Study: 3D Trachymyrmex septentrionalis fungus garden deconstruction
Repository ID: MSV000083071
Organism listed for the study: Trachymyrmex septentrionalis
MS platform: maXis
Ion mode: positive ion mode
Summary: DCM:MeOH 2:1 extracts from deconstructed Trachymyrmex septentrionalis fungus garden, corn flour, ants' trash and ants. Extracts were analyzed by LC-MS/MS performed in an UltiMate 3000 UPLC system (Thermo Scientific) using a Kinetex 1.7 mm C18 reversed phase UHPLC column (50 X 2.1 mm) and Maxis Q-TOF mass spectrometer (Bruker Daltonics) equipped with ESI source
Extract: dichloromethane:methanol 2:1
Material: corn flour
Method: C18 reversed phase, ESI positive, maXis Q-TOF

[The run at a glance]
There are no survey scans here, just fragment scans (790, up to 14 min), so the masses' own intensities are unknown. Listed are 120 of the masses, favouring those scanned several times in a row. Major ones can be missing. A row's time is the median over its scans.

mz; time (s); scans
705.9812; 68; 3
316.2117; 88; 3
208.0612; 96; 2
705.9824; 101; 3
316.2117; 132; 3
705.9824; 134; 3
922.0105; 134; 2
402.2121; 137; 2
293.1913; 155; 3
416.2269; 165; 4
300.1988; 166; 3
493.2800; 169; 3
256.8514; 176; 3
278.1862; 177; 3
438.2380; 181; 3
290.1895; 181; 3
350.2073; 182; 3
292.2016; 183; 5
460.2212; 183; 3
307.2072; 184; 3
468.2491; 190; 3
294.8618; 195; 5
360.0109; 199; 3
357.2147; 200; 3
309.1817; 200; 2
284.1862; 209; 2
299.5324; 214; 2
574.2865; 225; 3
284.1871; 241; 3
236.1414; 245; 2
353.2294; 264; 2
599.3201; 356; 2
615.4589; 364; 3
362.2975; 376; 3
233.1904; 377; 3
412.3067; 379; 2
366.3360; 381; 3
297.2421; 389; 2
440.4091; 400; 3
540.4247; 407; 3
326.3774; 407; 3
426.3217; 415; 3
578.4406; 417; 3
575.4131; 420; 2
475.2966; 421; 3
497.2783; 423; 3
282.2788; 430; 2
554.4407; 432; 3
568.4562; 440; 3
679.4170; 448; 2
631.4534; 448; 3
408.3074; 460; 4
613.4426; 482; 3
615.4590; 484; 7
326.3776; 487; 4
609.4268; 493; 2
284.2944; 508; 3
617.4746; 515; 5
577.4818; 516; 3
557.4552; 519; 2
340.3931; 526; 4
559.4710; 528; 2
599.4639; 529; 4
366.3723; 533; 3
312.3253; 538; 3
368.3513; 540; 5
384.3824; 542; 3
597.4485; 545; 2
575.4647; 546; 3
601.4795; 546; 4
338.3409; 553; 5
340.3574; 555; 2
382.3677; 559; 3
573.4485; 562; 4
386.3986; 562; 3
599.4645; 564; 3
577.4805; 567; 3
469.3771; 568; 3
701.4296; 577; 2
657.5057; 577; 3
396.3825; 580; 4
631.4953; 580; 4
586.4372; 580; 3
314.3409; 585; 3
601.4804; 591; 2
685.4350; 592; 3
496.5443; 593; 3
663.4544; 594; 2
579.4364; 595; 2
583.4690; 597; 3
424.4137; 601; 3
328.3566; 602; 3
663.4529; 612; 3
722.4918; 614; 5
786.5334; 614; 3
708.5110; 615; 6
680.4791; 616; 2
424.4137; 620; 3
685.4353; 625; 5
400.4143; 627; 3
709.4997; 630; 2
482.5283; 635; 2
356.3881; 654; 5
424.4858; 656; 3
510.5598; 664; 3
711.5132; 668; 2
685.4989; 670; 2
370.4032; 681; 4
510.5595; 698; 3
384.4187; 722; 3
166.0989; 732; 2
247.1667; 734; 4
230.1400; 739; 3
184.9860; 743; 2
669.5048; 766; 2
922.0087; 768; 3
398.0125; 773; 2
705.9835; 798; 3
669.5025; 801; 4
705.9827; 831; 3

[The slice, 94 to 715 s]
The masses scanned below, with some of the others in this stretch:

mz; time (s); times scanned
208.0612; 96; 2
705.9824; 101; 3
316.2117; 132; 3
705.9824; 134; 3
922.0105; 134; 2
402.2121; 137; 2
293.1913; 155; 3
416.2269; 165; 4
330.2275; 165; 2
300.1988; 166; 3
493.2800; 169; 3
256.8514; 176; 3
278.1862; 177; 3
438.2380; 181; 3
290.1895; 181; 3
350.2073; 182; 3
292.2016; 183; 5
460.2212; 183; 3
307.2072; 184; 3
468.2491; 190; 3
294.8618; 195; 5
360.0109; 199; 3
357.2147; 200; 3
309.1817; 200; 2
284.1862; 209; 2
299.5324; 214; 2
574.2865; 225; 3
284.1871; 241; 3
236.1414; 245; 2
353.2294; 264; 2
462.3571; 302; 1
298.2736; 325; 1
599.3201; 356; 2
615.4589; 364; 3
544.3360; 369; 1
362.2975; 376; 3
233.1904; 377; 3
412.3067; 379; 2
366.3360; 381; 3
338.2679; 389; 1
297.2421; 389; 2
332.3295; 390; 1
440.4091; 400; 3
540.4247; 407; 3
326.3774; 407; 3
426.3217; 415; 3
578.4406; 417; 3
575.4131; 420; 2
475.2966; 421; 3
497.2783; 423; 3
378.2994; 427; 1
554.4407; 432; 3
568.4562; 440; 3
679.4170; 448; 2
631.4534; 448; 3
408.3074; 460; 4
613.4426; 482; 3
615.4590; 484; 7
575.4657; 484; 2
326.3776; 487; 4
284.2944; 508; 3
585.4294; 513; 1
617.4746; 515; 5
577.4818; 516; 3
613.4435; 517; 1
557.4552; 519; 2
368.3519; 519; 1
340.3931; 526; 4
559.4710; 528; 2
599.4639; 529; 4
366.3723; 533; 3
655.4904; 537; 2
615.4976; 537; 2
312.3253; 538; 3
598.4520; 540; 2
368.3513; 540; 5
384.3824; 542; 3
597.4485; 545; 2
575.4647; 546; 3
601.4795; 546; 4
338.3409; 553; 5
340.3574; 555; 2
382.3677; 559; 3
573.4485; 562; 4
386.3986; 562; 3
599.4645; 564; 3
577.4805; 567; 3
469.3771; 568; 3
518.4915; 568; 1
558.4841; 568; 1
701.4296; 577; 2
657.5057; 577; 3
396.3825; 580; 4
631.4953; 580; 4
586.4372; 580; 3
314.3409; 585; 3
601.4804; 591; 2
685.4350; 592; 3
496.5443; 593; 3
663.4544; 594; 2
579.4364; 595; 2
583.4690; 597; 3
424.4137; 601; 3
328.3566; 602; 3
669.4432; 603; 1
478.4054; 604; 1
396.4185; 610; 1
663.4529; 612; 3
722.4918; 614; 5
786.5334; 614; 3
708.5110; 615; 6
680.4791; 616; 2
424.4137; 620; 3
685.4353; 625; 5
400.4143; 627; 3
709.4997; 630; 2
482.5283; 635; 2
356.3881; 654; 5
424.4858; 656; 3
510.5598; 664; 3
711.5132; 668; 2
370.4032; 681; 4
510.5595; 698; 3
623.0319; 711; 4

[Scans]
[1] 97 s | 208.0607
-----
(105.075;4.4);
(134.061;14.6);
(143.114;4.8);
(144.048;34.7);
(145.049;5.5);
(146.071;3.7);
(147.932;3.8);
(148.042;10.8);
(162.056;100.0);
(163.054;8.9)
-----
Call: Precursor loses CH2O2 to 162.056, C2H2O3 to 134.061. Ion formula probably C10H10NO4+. The call may need more than this one scan.
Candidates for C10H9NO4 [M+H]+, with the chance of each:
  2-(7-hydroxy-2-oxo-1,3-dihydroindol-3-yl)acetic acid, O=C(O)CC1C(=O)Nc2c(O)cccc21 9%
  2-(6-hydroxy-2-oxo-1,3-dihydroindol-3-yl)acetic acid, O=C(O)CC1C(=O)Nc2cc(O)ccc21 3%
  not listed 88%

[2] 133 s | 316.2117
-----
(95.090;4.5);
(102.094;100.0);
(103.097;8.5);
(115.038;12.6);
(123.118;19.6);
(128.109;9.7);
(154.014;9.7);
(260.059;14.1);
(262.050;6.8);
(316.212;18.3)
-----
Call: The ion is C16H30NO5+. This scan alone may not settle the call. Much of the strong signal is not assigned to this ion.

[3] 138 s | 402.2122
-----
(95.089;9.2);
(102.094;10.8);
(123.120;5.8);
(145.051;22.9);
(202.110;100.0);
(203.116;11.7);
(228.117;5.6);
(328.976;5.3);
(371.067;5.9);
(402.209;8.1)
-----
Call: The ion is C19H32NO8+. This scan alone may not settle the call. Much of the strong signal is not assigned to this ion.

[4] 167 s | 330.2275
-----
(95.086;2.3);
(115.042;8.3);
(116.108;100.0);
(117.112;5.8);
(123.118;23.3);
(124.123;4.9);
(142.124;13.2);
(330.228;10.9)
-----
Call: C17H32NO5+; most likely C17H31NO5 as [M+H]+. No structure assigned.
Candidates for C17H31NO5 [M+H]+, with the chance of each:
  COCCN1C(C)(C)CC(OC(=O)CCCC(=O)O)CC1(C)C (in silico) 9%
  COCCN1C(C)(C)CC(OC(=O)CCC(=O)OC)CC1(C)C (in silico) 6%
  not listed 85%

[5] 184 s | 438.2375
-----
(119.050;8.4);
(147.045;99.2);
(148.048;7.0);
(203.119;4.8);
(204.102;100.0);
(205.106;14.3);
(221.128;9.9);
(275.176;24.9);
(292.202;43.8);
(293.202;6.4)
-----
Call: Marker ions: 147.045 coumaroyl acylium. [M+H]+ of Dicoumaroyl Spermidine (C25H31N3O4); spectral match. O=C(C=Cc1ccc(O)cc1)NCCCCNCCCNC(=O)C=Cc1ccc(O)cc1. Compound class: Benzene and substituted derivatives.

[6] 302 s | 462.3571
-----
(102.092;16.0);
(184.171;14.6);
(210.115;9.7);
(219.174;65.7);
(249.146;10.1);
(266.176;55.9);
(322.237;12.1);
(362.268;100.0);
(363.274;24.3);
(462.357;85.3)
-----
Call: C28H48NO4+; most likely C28H47NO4 as [M+H]+. No structure assigned.
Candidates for C28H47NO4 [M+H]+, with the chance of each:
  CC(C)(C)c1cc(CCC(=O)OCCN2C(C)(C)CC(O)CC2(C)C)cc(C(C)(C)C)c1O (in silico) 21%
  CC(C)(C)c1cc(CCC(=O)OC2CC(C)(C)N(CCO)C(C)(C)C2)cc(C(C)(C)C)c1O 4%
  CCCCc1cc(CCC(=O)OCCN2C(C)(C)CC(O)CC2(C)C)cc(CCCC)c1O 4%
  not listed 71%

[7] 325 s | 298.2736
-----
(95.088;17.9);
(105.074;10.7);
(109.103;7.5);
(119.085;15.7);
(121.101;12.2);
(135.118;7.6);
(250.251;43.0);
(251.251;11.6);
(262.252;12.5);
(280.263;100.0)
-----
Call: C18H36NO2+; most likely C18H35NO2 as [M+H]+. No structure assigned.

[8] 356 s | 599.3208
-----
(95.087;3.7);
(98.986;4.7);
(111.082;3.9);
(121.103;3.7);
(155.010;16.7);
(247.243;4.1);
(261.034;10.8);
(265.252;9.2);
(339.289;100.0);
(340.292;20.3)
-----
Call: C27H52O12P+; most likely C27H51O12P as [M+H]+. No structure assigned. Class: Glycerophospholipids.

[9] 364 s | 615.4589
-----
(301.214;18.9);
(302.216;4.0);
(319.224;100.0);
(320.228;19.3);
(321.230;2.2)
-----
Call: Assigned product ions: 319.224 C18H32NaO3+, 301.214 C18H30NaO2+. The ion is C36H64NaO6+. Class: Fatty Acyls.

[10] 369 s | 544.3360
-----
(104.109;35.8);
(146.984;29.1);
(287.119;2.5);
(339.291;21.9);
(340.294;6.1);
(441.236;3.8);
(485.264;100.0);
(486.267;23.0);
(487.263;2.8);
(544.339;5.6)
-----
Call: C26H52NNaO7P+; most likely C26H52NO7P as [M+Na]+. No structure assigned. Class: Glycerophospholipids.

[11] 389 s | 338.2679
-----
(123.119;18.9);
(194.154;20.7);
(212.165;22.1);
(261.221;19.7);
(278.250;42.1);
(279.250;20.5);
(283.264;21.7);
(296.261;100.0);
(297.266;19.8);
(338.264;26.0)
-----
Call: Assigned product ions: 296.261 C18H34NO2+, 278.250 C18H32NO+, 212.165 C12H22NO2+. The ion is C20H36NO3+.
Candidates for C20H35NO3 [M+H]+, with the chance of each:
  CCCCCCCCCCN1C(=O)C(C(C)=O)=C(O)C1CC(C)C 11%
  [(2S,3R,11E)-2-acetamidohexadeca-11,15-dien-3-yl] acetate, C=CCCC=CCCCCCCCC(OC(C)=O)C(C)NC(C)=O 4%
  not listed 85%

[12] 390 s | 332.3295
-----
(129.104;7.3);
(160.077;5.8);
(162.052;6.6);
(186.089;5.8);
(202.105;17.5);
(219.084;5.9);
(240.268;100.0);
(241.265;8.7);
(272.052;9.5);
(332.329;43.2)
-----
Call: [M]+ of C23H42N: Benzyl-dimethyl-tetradecylammonium, CCCCCCCCCCCCCC[N+](C)(C)Cc1ccccc1, or an isomer much like it. Class: Benzene and substituted derivatives.
Candidates for C23H42N [M]+, with the chance of each:
  Benzyl-dimethyl-tetradecylammonium, CCCCCCCCCCCCCC[N+](C)(C)Cc1ccccc1 43%
  not listed 57%

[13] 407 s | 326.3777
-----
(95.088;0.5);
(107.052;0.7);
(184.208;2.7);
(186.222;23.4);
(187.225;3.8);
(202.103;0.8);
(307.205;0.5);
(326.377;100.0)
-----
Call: [M]+ of C22H48N: Didecyl-dimethylammonium, CCCCCCCCCC[N+](C)(C)CCCCCCCCCC, or an isomer much like it. Class: Organonitrogen compounds.

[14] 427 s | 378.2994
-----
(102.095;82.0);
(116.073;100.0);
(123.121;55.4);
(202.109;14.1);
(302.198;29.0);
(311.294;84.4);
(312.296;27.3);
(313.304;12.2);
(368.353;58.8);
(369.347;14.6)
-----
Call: Ion formula probably C23H40NO3+. Much of the strong signal is not assigned to this ion.

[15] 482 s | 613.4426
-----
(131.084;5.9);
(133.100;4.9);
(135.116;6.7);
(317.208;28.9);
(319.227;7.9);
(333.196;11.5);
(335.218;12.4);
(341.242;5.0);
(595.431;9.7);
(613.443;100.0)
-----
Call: Assigned ions: 595.431 C36H60NaO5+, 317.208 C18H30NaO3+. Ion formula probably C36H62NaO6+.

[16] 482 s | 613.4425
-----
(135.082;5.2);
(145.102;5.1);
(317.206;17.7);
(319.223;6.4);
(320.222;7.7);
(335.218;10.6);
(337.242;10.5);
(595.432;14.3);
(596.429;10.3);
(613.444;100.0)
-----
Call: Precursor loses H2O to 595.432. Low-mass fragments fit 145.102 C11H13+, 135.082 C9H11O+.

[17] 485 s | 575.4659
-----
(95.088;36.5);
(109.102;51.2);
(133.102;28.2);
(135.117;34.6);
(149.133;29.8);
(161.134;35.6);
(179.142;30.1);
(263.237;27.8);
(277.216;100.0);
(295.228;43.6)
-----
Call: Ion formula probably C36H63O5+. This scan alone may not settle the call.

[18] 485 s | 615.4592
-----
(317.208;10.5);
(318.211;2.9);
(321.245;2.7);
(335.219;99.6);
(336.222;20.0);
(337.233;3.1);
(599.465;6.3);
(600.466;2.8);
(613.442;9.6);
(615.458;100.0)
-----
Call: Ion formula probably C36H64NaO6+.

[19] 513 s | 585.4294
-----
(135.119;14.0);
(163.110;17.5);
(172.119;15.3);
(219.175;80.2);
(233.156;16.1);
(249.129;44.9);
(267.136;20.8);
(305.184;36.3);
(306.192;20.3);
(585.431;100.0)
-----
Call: Low-mass fragments fit 172.119 C6H14N5O+.

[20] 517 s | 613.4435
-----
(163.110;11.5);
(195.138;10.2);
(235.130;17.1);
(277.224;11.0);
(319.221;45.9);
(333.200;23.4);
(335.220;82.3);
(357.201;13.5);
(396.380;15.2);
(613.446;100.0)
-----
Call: Assigned product ions: 335.220 C18H32NaO4+, 235.130 C12H20NaO3+, 163.110 C9H16NaO+. Ion formula probably C36H62NaO6+.

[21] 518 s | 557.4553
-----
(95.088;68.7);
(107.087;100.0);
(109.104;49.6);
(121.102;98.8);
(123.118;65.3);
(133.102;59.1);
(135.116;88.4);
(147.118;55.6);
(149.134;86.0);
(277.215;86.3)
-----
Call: The ion is C36H61O4+.

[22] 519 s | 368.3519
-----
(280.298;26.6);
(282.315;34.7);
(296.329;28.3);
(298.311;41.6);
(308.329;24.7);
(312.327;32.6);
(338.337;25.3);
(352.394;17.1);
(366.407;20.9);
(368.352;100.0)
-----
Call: Ion formula probably C23H46NO2+. This scan alone may not settle the call.

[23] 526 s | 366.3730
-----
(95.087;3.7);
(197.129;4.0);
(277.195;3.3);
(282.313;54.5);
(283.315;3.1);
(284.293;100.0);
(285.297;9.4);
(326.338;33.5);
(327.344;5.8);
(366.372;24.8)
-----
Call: The ion is C24H48NO+. This scan alone may not settle the call.

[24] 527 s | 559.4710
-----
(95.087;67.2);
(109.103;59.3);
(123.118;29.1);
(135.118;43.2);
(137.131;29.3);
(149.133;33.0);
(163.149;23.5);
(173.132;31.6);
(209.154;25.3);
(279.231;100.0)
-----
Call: The ion is C36H63O4+.

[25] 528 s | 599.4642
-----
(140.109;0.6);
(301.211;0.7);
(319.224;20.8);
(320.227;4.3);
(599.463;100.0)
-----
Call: C36H64NaO5+; most likely C36H64O5 as [M+Na]+. No structure assigned.

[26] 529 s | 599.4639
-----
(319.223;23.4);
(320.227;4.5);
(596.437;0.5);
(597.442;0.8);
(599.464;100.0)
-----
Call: C36H64NaO5+; most likely C36H64O5 as [M+Na]+. No structure assigned.

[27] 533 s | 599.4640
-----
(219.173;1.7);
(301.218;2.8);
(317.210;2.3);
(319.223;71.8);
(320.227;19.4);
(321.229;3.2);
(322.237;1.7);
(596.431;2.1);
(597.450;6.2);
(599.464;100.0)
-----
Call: Ion formula probably C36H64NaO5+. Another ion of the same compound would help confirm this.

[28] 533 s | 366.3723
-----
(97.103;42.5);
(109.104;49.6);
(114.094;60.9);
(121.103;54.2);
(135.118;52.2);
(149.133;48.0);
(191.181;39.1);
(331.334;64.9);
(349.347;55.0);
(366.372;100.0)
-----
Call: Precursor loses NH3 to 349.347. Ion formula probably C24H48NO+. This scan alone may not settle the call.

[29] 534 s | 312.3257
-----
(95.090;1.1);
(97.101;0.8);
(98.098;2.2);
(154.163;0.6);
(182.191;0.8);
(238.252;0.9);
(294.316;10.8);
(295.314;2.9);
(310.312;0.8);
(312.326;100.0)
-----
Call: Precursor loses H2O to 294.316. C20H42NO+; most likely C20H41NO as [M+H]+. No structure assigned.

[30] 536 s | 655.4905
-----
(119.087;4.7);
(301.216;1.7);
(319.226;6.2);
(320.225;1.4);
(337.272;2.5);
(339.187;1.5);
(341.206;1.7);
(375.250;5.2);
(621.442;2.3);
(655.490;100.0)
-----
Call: Ion formula probably C39H68NaO6+.

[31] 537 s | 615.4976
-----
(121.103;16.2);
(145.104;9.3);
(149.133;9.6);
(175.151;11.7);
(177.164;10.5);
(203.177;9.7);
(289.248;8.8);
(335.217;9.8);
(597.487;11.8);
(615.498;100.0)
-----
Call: Precursor loses H2O to 597.487. Fragments: 597.487 C39H65O4+, 177.164 C13H21+, 149.133 C11H17+. The ion is C39H67O5+.

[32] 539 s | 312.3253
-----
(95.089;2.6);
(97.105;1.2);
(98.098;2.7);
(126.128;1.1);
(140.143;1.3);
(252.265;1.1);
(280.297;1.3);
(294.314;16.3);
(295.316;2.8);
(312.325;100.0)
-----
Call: The ion is C20H42NO+. This scan alone may not settle the call.

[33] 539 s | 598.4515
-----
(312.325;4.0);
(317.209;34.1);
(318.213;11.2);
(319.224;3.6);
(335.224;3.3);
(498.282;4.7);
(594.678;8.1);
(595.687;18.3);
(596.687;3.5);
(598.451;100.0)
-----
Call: No annotation.

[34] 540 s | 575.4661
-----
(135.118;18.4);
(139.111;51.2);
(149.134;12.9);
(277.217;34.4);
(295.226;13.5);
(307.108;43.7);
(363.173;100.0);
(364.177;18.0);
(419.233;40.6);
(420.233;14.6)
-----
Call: Ion formula probably C36H63O5+. This scan alone may not settle the call. Much of the strong signal is not assigned to this ion.

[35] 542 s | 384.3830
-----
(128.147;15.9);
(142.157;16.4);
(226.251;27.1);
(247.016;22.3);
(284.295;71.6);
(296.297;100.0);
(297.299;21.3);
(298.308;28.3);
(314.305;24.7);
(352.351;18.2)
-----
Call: The ion is C24H50NO2+.

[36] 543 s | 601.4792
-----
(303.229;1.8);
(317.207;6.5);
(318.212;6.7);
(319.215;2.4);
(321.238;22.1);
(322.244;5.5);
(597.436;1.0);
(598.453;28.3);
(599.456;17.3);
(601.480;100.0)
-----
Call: Ion formula probably C36H66NaO5+. This scan alone may not settle the call.

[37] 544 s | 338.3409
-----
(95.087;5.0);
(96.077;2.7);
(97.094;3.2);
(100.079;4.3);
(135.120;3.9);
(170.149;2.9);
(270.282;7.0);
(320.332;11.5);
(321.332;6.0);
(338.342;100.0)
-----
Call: Precursor loses H2O to 320.332. Assigned ions: 320.332 C22H42N+, 270.282 C17H36NO+. Ion formula probably C22H44NO+.

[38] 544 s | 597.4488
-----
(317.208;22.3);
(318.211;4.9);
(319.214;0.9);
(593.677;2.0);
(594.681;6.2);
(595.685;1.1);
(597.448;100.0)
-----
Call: Ion formula probably C36H62NaO5+. Another ion of the same compound would help confirm this.

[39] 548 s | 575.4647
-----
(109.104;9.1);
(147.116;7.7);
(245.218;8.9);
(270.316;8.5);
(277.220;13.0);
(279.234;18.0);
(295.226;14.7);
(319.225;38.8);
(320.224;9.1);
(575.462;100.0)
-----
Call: No annotation.

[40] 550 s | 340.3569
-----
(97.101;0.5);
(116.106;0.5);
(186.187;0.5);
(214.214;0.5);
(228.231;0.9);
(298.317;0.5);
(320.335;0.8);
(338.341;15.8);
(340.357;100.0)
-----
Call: Ion formula probably C22H46NO+.

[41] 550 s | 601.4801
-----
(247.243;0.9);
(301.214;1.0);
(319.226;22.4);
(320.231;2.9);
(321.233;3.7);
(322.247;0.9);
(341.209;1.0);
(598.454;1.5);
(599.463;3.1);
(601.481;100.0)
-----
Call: Ion formula probably C36H66NaO5+. This scan alone may not settle the call.
Candidates for C36H66O5 [M+Na]+, with the chance of each:
  CCCCCCC(O)CC=CCCCCCCCC(=O)OC(=O)CCCCCCCC=CCC(O)CCCCCC 13%
  12-[(12R)-12-hydroxyoctadec-9-enoyl]oxyoctadec-2-enoic acid, CCCCCCC(O)CC=CCCCCCCCC(=O)OC(CCCCCC)CCCCCCCCC=CC(=O)O 4%
  CCCCCCC(CC=CCCCCCCCC(=O)O)OC(CC=CCCCCCCCC(=O)O)CCCCCC 3%
  CCCCCC=CCCC(CCCCCCCC(=O)O)OC(CCC=CCCCCC)CCCCCCCC(=O)O 3%
  not listed 77%

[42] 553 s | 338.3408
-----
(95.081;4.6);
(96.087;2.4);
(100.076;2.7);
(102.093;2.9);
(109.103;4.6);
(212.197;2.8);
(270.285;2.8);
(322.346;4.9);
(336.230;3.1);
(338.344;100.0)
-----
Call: The ion is C22H44NO+.

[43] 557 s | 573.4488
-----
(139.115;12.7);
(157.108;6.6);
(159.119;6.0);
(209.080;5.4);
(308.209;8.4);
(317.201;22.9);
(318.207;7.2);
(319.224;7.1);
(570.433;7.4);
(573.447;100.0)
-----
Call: Ion formula probably C34H62NaO5+. This scan alone may not settle the call.

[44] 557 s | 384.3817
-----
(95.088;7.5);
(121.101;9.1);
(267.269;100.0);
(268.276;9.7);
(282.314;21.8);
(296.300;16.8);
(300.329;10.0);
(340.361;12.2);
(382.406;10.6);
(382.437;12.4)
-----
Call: The ion is C24H50NO2+. This scan alone may not settle the call.

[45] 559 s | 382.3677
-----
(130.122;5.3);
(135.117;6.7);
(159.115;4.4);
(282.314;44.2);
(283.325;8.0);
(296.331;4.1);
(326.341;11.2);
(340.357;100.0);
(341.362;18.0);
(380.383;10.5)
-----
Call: Peaks explained: 340.357 C22H46NO+, 326.341 C21H44NO+. C24H48NO2+; most likely C24H47NO2 as [M+H]+. No structure assigned.

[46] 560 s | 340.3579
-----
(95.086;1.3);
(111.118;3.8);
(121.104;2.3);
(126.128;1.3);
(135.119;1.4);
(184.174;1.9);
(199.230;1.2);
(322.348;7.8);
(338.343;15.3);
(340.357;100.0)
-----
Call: Precursor loses H2O to 322.348. Ion formula probably C22H46NO+.

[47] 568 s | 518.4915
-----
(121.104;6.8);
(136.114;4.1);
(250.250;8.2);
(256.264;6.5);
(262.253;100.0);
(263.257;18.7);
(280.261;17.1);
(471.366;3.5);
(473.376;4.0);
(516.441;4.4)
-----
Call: The ion is C34H64NO2+. This scan alone may not settle the call.

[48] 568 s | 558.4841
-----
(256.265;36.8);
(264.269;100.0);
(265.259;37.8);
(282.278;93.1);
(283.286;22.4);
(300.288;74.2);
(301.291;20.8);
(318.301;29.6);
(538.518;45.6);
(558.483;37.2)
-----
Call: Likely the lipid Cer 34:2;O2 (C34H65NO3, [M+Na]+). Another ion of the same compound would help confirm this.

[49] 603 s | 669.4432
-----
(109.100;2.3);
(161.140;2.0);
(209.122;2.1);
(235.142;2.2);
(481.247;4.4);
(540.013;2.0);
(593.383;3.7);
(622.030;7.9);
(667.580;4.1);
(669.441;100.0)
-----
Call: Low-mass fragments fit 161.140 C6H17N4O+.

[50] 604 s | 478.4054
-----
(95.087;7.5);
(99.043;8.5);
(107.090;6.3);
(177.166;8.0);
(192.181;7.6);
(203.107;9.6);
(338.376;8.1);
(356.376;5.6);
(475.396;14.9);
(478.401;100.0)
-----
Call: Low-mass fragments fit 95.087 C7H11+.

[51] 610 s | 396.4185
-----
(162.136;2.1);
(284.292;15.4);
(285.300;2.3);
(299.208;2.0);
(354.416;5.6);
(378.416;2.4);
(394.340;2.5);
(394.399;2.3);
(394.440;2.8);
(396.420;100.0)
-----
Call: Ion formula probably C26H54NO+. This scan alone may not settle the call.

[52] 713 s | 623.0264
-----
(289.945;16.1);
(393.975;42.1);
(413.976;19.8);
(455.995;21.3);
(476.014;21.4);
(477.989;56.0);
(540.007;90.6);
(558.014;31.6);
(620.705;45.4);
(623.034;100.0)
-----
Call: Likely inorganic or metal-containing ion. This scan alone may not settle the call.

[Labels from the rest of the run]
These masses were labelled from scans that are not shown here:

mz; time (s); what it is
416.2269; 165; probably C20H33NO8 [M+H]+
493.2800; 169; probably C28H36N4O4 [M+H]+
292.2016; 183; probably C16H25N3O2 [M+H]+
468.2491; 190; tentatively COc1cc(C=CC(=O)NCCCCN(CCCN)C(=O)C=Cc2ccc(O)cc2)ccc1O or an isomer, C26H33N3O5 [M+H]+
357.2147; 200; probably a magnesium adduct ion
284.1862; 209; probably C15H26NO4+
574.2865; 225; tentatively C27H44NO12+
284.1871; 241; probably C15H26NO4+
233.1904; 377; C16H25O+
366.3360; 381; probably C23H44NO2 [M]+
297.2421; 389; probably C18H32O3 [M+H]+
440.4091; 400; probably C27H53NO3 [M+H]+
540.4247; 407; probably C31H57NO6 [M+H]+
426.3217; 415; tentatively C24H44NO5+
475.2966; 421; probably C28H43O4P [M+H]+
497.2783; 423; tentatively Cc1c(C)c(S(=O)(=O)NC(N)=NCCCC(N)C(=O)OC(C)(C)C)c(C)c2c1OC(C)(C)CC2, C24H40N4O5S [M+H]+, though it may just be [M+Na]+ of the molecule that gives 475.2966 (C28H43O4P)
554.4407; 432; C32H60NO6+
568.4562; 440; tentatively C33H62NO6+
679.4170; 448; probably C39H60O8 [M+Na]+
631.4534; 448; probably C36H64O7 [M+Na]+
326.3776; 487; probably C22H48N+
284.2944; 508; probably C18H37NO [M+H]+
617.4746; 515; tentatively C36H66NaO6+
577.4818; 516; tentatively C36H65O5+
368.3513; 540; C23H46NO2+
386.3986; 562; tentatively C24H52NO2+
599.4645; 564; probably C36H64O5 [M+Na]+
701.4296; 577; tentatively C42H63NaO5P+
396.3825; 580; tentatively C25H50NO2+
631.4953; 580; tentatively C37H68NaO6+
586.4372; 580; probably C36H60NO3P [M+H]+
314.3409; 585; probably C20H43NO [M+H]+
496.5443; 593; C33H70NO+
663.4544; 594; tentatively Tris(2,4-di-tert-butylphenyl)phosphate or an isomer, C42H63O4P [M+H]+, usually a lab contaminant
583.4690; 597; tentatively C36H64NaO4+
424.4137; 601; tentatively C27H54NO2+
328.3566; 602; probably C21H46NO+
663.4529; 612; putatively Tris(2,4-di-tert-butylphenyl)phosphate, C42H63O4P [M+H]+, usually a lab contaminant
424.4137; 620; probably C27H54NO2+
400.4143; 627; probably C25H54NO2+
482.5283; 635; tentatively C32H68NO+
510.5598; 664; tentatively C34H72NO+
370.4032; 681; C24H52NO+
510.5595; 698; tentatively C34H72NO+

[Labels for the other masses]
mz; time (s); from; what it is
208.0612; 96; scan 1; tentatively C10H10NO4+
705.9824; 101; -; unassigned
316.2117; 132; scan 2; probably C16H30NO5+ (the spectrum may be mixed)
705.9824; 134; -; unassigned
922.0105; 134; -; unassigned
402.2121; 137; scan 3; probably C19H32NO8+ (the spectrum may be mixed)
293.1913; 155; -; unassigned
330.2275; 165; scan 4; probably C17H31NO5 [M+H]+
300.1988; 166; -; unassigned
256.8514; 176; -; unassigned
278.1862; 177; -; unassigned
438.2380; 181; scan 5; putatively Dicoumaroyl Spermidine, C25H31N3O4 [M+H]+
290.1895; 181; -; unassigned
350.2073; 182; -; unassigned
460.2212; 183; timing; probably [M+Na]+ of the molecule that gives 438.2380 (putatively Dicoumaroyl Spermidine)
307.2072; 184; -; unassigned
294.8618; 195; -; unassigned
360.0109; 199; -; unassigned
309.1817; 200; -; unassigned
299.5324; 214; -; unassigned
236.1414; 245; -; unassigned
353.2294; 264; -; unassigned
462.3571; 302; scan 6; probably C28H47NO4 [M+H]+
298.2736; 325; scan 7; probably C18H35NO2 [M+H]+
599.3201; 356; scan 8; probably C27H51O12P [M+H]+
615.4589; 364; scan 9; C36H64NaO6+
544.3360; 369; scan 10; probably C26H52NO7P [M+Na]+
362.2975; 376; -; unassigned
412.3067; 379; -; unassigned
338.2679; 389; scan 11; C20H36NO3+
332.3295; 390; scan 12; Benzyl-dimethyl-tetradecylammonium or an isomer, C23H42N [M]+, usually a lab contaminant
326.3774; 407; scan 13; Didecyl-dimethylammonium or an isomer, C22H48N [M]+, usually a lab contaminant
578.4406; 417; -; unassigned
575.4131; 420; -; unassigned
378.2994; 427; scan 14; tentatively C23H40NO3+ (the spectrum may be mixed)
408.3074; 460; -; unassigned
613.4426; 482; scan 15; tentatively C36H62NaO6+
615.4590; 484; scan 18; tentatively C36H64NaO6+
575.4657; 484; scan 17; tentatively C36H63O5+
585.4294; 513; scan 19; unassigned
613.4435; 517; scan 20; tentatively C36H62NaO6+
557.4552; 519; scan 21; probably C36H61O4+
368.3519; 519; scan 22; tentatively C23H46NO2+
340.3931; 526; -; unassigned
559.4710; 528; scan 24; C36H63O4+
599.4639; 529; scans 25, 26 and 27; probably C36H64O5 [M+Na]+
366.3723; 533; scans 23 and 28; probably C24H48NO+
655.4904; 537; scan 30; tentatively C39H68NaO6+
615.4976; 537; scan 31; probably C39H67O5+
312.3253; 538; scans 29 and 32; probably C20H41NO [M+H]+
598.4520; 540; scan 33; unassigned
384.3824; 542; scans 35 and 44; probably C24H50NO2+
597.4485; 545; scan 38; tentatively C36H62NaO5+
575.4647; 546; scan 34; tentatively C36H63O5+ (the spectrum may be mixed)
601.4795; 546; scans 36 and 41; tentatively C36H66NaO5+
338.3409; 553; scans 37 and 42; tentatively C22H44NO+
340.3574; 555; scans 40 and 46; tentatively C22H46NO+
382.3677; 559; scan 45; probably C24H47NO2 [M+H]+
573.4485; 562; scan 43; tentatively C34H62NaO5+
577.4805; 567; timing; probably [M+H]+ of the molecule that gives 599.4645 (C36H64O5)
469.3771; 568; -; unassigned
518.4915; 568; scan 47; probably C34H64NO2+
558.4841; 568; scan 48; likely Cer 34:2;O2, C34H65NO3 [M+Na]+
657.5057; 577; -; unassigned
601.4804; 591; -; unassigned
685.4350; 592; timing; probably [M+Na]+ of the molecule that gives 663.4544 (tentatively Tris(2,4-di-tert-butylphenyl)phosphate or an isomer), usually a lab contaminant
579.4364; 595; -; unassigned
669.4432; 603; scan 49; unassigned
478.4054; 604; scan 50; unassigned
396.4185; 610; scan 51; tentatively C26H54NO+
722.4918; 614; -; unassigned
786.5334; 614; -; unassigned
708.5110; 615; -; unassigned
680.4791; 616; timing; probably [M+NH4]+ of the molecule that gives 663.4529 (putatively Tris(2,4-di-tert-butylphenyl)phosphate), usually a lab contaminant
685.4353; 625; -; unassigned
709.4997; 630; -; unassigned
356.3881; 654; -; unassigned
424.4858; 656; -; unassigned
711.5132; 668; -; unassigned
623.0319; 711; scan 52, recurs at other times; probably an inorganic or metal-containing ion (perhaps background, or a peak's tail)

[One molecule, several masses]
- At 181 s, 2 masses probably come from one molecule, putatively Dicoumaroyl Spermidine (C25H31N3O4): 438.2380 [M+H]+ and 460.2212 [M+Na]+.
- At 564 s, 2 masses probably come from one molecule, C36H64O5: 599.4645 [M+Na]+ and 577.4805 [M+H]+.
- At 594 s, 2 masses probably come from one molecule, tentatively Tris(2,4-di-tert-butylphenyl)phosphate or an isomer (C42H63O4P), usually a lab contaminant: 663.4544 [M+H]+ and 685.4350 [M+Na]+.
- At 612 s, 2 masses probably come from one molecule, putatively Tris(2,4-di-tert-butylphenyl)phosphate (C42H63O4P), usually a lab contaminant: 663.4529 [M+H]+ and 680.4791 [M+NH4]+.